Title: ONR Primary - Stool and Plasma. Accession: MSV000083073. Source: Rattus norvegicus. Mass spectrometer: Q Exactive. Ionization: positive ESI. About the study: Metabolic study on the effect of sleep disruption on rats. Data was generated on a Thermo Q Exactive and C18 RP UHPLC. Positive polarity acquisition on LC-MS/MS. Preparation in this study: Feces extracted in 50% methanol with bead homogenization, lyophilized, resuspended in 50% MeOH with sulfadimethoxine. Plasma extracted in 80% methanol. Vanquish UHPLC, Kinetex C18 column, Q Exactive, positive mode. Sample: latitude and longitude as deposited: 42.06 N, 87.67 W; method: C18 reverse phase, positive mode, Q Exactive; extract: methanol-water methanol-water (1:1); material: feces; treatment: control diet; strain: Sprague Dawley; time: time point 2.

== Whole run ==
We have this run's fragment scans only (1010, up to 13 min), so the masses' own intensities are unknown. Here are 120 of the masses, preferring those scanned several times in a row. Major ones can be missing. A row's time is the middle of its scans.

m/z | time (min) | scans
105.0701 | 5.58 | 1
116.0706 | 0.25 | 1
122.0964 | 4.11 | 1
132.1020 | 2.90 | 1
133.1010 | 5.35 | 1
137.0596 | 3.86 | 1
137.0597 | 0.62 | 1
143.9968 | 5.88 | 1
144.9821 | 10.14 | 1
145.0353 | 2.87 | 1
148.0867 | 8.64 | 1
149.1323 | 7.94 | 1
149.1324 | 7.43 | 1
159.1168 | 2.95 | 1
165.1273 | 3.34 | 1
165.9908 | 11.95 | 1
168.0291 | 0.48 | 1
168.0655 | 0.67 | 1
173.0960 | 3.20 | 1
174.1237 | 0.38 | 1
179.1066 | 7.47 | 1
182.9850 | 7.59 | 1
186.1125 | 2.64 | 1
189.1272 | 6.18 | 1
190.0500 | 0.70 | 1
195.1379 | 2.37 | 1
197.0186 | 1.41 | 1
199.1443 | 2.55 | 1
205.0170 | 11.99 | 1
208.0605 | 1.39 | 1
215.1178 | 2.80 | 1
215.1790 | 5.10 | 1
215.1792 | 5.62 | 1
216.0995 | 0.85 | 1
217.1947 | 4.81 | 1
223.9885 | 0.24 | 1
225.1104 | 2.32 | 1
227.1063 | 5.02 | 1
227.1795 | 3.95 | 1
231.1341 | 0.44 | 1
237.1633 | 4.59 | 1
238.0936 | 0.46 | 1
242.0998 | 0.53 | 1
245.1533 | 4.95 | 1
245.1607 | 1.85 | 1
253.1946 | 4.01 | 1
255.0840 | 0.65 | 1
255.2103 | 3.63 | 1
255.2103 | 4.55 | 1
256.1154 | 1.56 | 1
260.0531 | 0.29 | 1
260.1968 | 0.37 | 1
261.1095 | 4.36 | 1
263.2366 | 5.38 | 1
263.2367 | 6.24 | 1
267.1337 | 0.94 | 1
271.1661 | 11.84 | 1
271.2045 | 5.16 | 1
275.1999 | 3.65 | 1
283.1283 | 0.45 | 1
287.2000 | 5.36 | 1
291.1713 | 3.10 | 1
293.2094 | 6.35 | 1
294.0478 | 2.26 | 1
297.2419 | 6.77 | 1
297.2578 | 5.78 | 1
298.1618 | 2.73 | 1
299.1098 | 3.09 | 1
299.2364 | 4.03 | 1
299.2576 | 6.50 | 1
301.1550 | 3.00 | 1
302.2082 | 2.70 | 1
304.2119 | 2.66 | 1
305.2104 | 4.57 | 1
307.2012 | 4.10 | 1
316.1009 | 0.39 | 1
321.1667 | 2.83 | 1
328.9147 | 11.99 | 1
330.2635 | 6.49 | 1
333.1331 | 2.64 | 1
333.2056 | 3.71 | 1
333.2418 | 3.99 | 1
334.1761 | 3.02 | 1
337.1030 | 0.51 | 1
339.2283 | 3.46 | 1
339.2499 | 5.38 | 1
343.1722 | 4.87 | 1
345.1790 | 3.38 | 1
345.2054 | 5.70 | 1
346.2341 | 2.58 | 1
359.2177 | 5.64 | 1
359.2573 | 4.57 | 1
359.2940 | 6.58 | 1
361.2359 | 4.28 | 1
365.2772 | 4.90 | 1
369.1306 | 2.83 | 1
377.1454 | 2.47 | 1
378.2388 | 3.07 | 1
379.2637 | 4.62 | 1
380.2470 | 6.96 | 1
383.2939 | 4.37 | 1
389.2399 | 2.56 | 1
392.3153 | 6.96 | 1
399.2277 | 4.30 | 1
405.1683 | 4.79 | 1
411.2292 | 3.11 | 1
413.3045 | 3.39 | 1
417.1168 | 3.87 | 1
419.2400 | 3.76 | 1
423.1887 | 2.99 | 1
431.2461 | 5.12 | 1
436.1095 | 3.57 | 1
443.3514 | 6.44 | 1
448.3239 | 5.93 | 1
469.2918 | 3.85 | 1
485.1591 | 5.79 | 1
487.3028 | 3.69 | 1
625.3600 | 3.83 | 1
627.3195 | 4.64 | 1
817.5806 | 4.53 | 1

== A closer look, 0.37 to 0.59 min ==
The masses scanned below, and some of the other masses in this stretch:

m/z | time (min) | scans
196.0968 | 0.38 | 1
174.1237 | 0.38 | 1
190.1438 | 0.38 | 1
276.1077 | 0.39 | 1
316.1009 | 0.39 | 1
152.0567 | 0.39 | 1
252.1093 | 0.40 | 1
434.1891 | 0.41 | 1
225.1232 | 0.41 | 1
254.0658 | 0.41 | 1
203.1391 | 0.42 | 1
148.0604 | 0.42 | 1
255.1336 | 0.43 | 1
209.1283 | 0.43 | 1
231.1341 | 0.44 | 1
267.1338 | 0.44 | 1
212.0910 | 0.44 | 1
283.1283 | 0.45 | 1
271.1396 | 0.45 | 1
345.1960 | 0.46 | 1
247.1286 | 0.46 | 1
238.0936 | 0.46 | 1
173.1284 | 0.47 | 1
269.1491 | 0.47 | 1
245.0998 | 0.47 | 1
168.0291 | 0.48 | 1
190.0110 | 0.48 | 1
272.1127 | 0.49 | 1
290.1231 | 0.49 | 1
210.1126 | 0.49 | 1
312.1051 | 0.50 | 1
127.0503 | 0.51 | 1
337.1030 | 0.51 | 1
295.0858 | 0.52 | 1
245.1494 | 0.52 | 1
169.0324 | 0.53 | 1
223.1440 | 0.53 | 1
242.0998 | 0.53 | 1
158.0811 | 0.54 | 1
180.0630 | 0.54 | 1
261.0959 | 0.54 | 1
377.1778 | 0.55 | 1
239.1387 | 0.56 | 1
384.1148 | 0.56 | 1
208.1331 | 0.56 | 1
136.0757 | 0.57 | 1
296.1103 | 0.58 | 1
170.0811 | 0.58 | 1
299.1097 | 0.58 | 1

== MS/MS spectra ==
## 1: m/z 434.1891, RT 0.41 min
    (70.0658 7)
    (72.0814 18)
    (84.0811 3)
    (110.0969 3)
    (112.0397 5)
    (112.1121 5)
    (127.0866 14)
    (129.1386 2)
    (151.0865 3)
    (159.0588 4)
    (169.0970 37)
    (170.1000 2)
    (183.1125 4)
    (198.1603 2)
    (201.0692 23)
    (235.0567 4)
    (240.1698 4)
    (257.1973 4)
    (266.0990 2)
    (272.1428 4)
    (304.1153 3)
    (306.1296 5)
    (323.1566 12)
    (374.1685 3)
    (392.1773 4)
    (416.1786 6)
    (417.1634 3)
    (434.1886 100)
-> Mass differences fit H2O to 416.1786. Ion C17H32N5O4S2+, likely [M+H]+ of C17H31N5O4S2; structure open. (p = 0.87) Likely class: Carboxylic acids and derivatives.

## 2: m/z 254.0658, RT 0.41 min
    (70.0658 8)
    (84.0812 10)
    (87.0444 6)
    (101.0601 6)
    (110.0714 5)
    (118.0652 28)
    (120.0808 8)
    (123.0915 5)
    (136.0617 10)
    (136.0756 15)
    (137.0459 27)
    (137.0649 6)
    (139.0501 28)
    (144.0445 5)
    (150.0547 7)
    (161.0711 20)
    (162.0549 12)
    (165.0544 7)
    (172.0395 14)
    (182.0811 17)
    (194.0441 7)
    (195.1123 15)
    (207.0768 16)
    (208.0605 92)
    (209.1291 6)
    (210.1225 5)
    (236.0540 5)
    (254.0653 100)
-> Mass differences fit CH2O2 to 208.0605. Ion C11H12NO6+, likely [M+H]+ of C11H11NO6; structure open. (p = 0.83)

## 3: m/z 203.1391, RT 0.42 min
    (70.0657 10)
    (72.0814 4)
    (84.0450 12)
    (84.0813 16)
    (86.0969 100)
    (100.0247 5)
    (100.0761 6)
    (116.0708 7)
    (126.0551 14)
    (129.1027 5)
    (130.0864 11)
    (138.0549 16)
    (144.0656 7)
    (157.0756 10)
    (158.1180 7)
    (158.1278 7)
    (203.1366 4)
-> Ion C9H19N2O3+, likely [M+H]+ of C9H18N2O3; structure open. (p = 0.89) Likely class: Carboxylic acids and derivatives.

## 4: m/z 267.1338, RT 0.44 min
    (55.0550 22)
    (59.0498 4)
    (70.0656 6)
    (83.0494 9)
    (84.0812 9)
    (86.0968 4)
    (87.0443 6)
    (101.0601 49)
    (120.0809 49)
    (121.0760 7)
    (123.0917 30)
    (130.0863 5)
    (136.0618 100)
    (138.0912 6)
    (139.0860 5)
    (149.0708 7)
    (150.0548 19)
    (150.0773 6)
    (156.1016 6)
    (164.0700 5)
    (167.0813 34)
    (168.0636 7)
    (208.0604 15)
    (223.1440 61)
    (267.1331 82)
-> Mass differences fit CO2 to 223.1440, C3H9N to 208.0604. Ion formula probably C13H19N2O4+. A better scan would help confirm this. (p = 0.81)

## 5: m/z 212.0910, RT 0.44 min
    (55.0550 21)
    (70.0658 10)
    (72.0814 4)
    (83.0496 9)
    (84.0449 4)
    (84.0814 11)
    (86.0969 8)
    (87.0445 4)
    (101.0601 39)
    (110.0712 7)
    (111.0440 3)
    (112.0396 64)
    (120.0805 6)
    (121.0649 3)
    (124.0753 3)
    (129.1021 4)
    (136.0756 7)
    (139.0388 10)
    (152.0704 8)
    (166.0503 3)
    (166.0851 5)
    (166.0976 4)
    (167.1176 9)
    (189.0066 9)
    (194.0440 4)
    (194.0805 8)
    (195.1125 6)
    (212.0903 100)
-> Mass differences fit H2O to 194.0805, C2H4O2 to 152.0704, C5H7NO3 to 83.0496. Small ions: 139.0388 C7H7O3+, 112.0396 C5H6NO2+, 101.0601 C5H9O2+, 84.0814 C5H10N+, 70.0658 C4H8N+.

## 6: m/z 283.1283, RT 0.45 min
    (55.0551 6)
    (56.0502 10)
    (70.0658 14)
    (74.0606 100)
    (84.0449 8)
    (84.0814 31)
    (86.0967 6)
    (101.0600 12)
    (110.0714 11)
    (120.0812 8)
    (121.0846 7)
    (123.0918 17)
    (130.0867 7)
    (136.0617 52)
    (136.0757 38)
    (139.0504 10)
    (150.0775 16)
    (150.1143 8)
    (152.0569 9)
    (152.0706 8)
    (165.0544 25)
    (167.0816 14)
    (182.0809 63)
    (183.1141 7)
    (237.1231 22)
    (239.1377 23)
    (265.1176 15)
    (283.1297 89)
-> Mass differences fit H2O to 265.1176, CH2O2 to 237.1231. Likely Thr-Tyr, CC(O)C(N)C(=O)NC(Cc1ccc(O)cc1)C(=O)O or a close isomer (C13H18N2O5, [M+H]+). (p = 0.75)

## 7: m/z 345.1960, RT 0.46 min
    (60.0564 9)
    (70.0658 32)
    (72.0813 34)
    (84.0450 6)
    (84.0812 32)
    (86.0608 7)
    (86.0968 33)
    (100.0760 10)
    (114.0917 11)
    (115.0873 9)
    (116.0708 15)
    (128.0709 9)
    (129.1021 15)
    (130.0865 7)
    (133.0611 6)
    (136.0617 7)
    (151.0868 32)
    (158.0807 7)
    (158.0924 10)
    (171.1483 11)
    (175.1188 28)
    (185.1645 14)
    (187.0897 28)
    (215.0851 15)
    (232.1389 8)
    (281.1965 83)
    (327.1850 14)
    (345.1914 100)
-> Mass differences fit H2O to 327.1850. Small ions: 151.0868 C8H11N2O+, 86.0968 C5H12N+, 84.0812 C5H10N+, 72.0813 C4H10N+, 70.0658 C4H8N+.

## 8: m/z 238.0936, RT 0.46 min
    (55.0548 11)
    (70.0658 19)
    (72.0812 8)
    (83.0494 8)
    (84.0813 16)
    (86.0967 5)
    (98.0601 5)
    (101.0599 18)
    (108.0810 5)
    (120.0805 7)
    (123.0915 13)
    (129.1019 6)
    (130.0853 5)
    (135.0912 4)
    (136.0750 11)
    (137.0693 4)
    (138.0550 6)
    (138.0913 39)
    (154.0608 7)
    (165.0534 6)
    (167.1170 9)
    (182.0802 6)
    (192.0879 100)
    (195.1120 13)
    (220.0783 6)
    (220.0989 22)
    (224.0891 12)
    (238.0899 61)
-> Mass differences fit CH2O2 to 192.0879. Small ions: 123.0915 C7H11N2+, 101.0599 C5H9O2+, 83.0494 C5H7O+, 72.0812 C4H10N+, 70.0658 C4H8N+. Ranked ion formulas (unconfirmed): C9H12N5O3+ 0.81. The first would be C9H11N5O3 as [M+H]+.

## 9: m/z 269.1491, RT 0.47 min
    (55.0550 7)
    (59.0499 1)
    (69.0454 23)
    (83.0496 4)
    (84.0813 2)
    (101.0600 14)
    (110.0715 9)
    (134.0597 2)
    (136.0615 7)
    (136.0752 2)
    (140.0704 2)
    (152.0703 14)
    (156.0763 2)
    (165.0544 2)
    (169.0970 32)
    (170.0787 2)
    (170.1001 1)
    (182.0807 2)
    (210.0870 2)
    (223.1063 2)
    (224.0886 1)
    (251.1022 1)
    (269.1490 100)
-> Ion formula probably C13H21N2O4+. This ion alone may not settle the call. (p = 0.83)

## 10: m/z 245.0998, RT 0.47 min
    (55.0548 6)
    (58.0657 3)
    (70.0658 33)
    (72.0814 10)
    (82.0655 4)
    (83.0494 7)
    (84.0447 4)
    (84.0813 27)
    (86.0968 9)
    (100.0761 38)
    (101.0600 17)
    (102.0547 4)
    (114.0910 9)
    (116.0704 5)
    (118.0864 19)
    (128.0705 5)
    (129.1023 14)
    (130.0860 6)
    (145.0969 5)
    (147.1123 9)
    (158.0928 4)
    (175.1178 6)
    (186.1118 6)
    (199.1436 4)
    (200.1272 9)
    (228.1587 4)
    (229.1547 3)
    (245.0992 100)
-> Small ions: 129.1023 C6H13N2O+, 101.0600 C5H9O2+, 100.0761 C5H10NO+, 84.0813 C5H10N+, 70.0658 C4H8N+.

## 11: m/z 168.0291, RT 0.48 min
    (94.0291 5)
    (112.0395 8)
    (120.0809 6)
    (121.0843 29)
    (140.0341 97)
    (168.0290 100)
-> Mass differences fit CO to 140.0341. [M+H]+ of C7H5NO4; best candidate, uncertain: 2,6-Pyridinedicarboxylic acid, O=C(O)c1cccc(C(=O)O)n1. (p = 0.51).
Candidates for C7H5NO4 [M+H]+, with the chance of each:
  51% 2,6-Pyridinedicarboxylic acid, O=C(O)c1cccc(C(=O)O)n1
  5% 6-formyl-5-hydroxypyridine-2-carboxylic acid, O=Cc1nc(C(=O)O)ccc1O
  3% 6-formyl-4-oxo-1H-pyridine-2-carboxylic acid, O=Cc1cc(=O)cc(C(=O)O)[nH]1
  41% something else

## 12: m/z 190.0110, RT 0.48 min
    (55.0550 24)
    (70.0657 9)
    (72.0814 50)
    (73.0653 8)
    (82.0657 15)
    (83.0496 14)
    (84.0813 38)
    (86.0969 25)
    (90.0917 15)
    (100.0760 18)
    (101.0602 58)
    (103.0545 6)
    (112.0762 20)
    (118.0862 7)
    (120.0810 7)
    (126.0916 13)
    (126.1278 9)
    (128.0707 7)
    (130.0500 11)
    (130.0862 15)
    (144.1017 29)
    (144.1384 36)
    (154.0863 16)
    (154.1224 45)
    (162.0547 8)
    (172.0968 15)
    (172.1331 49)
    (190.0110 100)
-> Appears at about the same time as scan 11, and the two masses fit one molecule, C7H5NO4, as [M+H]+ there and [M+Na]+ here. The ion is then C7H5NNaO4+.

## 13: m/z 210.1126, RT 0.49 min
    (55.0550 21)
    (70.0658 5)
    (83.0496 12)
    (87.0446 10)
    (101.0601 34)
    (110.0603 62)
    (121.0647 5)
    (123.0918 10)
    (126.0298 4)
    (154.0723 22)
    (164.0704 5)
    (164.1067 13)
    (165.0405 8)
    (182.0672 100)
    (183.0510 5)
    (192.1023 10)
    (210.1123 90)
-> Mass differences fit H2O to 192.1023, CH2O2 to 164.1067. Fragment formulas: 110.0603 C6H8NO+, 101.0601 C5H9O2+, 55.0550 C4H7+. Ion C11H16NO3+, likely [M+H]+ of C11H15NO3; structure open. (p = 0.80)

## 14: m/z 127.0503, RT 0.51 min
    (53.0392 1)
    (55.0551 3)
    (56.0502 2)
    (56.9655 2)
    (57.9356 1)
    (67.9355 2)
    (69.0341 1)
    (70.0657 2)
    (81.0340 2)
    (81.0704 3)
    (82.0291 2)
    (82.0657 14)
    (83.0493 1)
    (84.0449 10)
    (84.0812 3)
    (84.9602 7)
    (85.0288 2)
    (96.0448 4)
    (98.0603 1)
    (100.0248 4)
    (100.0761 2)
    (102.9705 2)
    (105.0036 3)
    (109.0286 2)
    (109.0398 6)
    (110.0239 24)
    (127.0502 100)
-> Mass differences fit NH3 to 110.0239, H2O to 109.0398, HNCO to 84.0449. [M+H]+ of C5H6N2O2; best candidate, uncertain: Thymine, Cc1cnc(O)nc1O. (p = 0.65).
Candidates for C5H6N2O2 [M+H]+, with the chance of each:
  65% Thymine, Cc1cnc(O)nc1O
  35% something else

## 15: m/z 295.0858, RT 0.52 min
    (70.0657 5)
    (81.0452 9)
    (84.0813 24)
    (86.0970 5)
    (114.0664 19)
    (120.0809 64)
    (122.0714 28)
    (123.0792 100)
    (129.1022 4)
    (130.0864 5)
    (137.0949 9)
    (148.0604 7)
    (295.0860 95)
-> Ion C12H15N4O3S+, likely [M+H]+ of C12H14N4O3S; structure open. (p = 0.71).
Candidates for C12H14N4O3S [M+H]+, with the chance of each:
  13% Cc1ncc(Cn2c(C)c(CC(=O)O)sc2=O)c(N)n1 (in silico)
  87% something else

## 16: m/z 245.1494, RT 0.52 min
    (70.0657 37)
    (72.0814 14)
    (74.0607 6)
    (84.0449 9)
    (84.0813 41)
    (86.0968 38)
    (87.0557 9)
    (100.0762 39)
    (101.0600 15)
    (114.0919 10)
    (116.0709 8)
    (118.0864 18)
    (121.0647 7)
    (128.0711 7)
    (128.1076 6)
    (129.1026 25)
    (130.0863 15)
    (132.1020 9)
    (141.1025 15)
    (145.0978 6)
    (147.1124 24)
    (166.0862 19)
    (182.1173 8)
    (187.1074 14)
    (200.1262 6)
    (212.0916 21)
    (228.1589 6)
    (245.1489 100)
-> Fragments: 147.1124 C6H15N2O2+, 129.1026 C6H13N2O+, 100.0762 C5H10NO+, 86.0968 C5H12N+, 84.0813 C5H10N+, 70.0657 C4H8N+. Ion C11H21N2O4+, likely [M+H]+ of C11H20N2O4; structure open. (p = 0.79) Likely class: Carboxylic acids and derivatives.

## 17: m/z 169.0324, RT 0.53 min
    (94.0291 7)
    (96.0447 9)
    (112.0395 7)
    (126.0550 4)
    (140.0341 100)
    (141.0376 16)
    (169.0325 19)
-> Tentatively 2,6-Pyridinedicarboxylic acid, O=C(O)c1cccc(C(=O)O)n1 or a related isomer (C7H5NO4, [M+H]+). What was isolated is the M+1 isotope of that ion. (p = 0.60)

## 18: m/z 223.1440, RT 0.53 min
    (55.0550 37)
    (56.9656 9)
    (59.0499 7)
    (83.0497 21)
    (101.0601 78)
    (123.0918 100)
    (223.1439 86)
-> Ion formula probably C12H19N2O2+. (p = 0.84)

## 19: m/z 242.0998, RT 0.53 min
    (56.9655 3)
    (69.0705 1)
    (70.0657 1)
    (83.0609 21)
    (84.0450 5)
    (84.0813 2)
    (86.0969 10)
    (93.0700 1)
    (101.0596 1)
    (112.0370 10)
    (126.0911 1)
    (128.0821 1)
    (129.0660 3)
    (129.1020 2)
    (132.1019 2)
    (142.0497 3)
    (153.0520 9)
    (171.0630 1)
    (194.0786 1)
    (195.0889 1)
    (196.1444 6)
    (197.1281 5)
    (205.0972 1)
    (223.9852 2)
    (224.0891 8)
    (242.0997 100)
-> Mass differences fit H2O to 224.0891. Likely pantothenic acid, CC(C)(CO)C(O)C(=O)NCCC(=O)O (C9H17NO5, [M+Na]+). (p = 0.86). Likely class: Organooxygen compounds.
Candidates for C9H17NO5 [M+Na]+, with the chance of each:
  86% pantothenic acid, CC(C)(CO)C(O)C(=O)NCCC(=O)O
  14% something else

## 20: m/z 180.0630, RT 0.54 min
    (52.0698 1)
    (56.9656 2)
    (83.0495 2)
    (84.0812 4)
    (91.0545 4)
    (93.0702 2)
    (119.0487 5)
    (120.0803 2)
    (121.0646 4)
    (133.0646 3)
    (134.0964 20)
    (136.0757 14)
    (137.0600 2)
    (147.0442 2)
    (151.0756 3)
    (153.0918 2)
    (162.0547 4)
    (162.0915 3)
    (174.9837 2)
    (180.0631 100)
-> Composition C7H11NNaO3+; not identified further. This ion alone may not settle the call.

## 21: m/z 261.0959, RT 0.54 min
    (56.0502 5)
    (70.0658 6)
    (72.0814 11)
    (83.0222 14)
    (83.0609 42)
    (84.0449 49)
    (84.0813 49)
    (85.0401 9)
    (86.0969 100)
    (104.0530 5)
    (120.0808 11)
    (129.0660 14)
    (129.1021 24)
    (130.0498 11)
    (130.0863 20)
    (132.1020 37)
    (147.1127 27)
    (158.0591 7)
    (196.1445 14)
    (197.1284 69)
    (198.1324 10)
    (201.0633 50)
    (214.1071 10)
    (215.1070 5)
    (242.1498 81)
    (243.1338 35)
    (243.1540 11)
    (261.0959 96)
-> Ion formula probably C10H14N4NaO3+. This ion alone may not settle the call. (p = 0.57)

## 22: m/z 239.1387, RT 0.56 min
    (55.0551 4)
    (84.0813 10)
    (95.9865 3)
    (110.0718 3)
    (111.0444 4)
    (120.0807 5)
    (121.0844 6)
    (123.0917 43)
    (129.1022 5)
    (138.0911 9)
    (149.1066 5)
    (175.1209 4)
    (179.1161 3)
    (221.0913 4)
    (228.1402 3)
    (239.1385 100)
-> Ion formula probably C12H19N2O3+. (p = 0.56)

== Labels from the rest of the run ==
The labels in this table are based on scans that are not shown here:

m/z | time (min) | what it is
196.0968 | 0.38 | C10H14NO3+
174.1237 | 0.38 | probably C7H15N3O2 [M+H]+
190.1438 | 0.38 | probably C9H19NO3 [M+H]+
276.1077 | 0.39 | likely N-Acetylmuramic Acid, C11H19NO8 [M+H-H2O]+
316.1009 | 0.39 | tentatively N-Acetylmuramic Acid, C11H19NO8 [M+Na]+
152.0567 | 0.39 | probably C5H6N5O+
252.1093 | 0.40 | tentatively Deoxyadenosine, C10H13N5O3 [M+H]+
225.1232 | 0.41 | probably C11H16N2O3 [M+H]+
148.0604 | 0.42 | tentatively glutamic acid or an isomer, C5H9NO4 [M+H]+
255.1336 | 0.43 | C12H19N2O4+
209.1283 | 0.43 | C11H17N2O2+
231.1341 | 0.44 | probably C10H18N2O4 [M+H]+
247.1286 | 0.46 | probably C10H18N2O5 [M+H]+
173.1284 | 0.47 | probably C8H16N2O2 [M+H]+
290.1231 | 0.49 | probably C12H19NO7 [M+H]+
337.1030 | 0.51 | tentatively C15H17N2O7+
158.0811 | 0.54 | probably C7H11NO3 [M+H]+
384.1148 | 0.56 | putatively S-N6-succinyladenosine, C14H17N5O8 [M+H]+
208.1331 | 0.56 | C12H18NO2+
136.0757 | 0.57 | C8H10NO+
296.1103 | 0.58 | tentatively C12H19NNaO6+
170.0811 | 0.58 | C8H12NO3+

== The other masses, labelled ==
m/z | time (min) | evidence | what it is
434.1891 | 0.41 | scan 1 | probably C17H31N5O4S2 [M+H]+
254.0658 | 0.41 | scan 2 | probably C11H11NO6 [M+H]+
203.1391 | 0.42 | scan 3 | probably C9H18N2O3 [M+H]+
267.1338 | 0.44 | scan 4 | tentatively C13H19N2O4+
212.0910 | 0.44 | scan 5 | not assigned
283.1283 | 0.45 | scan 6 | likely Thr-Tyr or an isomer, C13H18N2O5 [M+H]+
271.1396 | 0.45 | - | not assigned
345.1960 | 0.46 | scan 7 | not assigned
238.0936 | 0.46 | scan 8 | not assigned
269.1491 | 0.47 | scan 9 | tentatively C13H21N2O4+
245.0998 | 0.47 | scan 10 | not assigned
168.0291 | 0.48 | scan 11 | tentatively 2,6-Pyridinedicarboxylic acid, C7H5NO4 [M+H]+
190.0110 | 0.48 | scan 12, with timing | probably [M+Na]+ of the molecule that gives 168.0291 (tentatively 2,6-Pyridinedicarboxylic acid)
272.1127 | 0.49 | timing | probably [M+H-H2O]+ of the molecule that gives 290.1231 (C12H19NO7)
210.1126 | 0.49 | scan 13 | probably C11H15NO3 [M+H]+
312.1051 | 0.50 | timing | probably [M+Na]+ of the molecule that gives 290.1231 (C12H19NO7)
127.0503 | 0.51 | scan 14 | tentatively Thymine, C5H6N2O2 [M+H]+
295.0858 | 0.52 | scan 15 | probably C12H14N4O3S [M+H]+
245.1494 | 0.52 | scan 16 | probably C11H20N2O4 [M+H]+
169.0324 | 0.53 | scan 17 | perhaps an isotope peak of C7H6NO4+
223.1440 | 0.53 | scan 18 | tentatively C12H19N2O2+
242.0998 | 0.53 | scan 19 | likely pantothenic acid, C9H17NO5 [M+Na]+
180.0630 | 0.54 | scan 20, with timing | probably [M+Na]+ of the molecule that gives 158.0811 (C7H11NO3)
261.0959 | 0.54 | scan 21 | tentatively C10H14N4NaO3+
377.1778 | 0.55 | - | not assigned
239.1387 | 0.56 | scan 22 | tentatively C12H19N2O3+
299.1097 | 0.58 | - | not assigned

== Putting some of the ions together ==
- At 0.48 min, 2 masses probably come from one molecule, tentatively 2,6-Pyridinedicarboxylic acid (C7H5NO4): 168.0291 [M+H]+ and 190.0110 [M+Na]+.
- At 0.49 min, 3 masses probably come from one molecule, C12H19NO7: 290.1231 [M+H]+, 312.1051 [M+Na]+ and 272.1127 [M+H-H2O]+.
- At 0.54 min, 2 masses probably come from one molecule, C7H11NO3: 158.0811 [M+H]+ and 180.0630 [M+Na]+.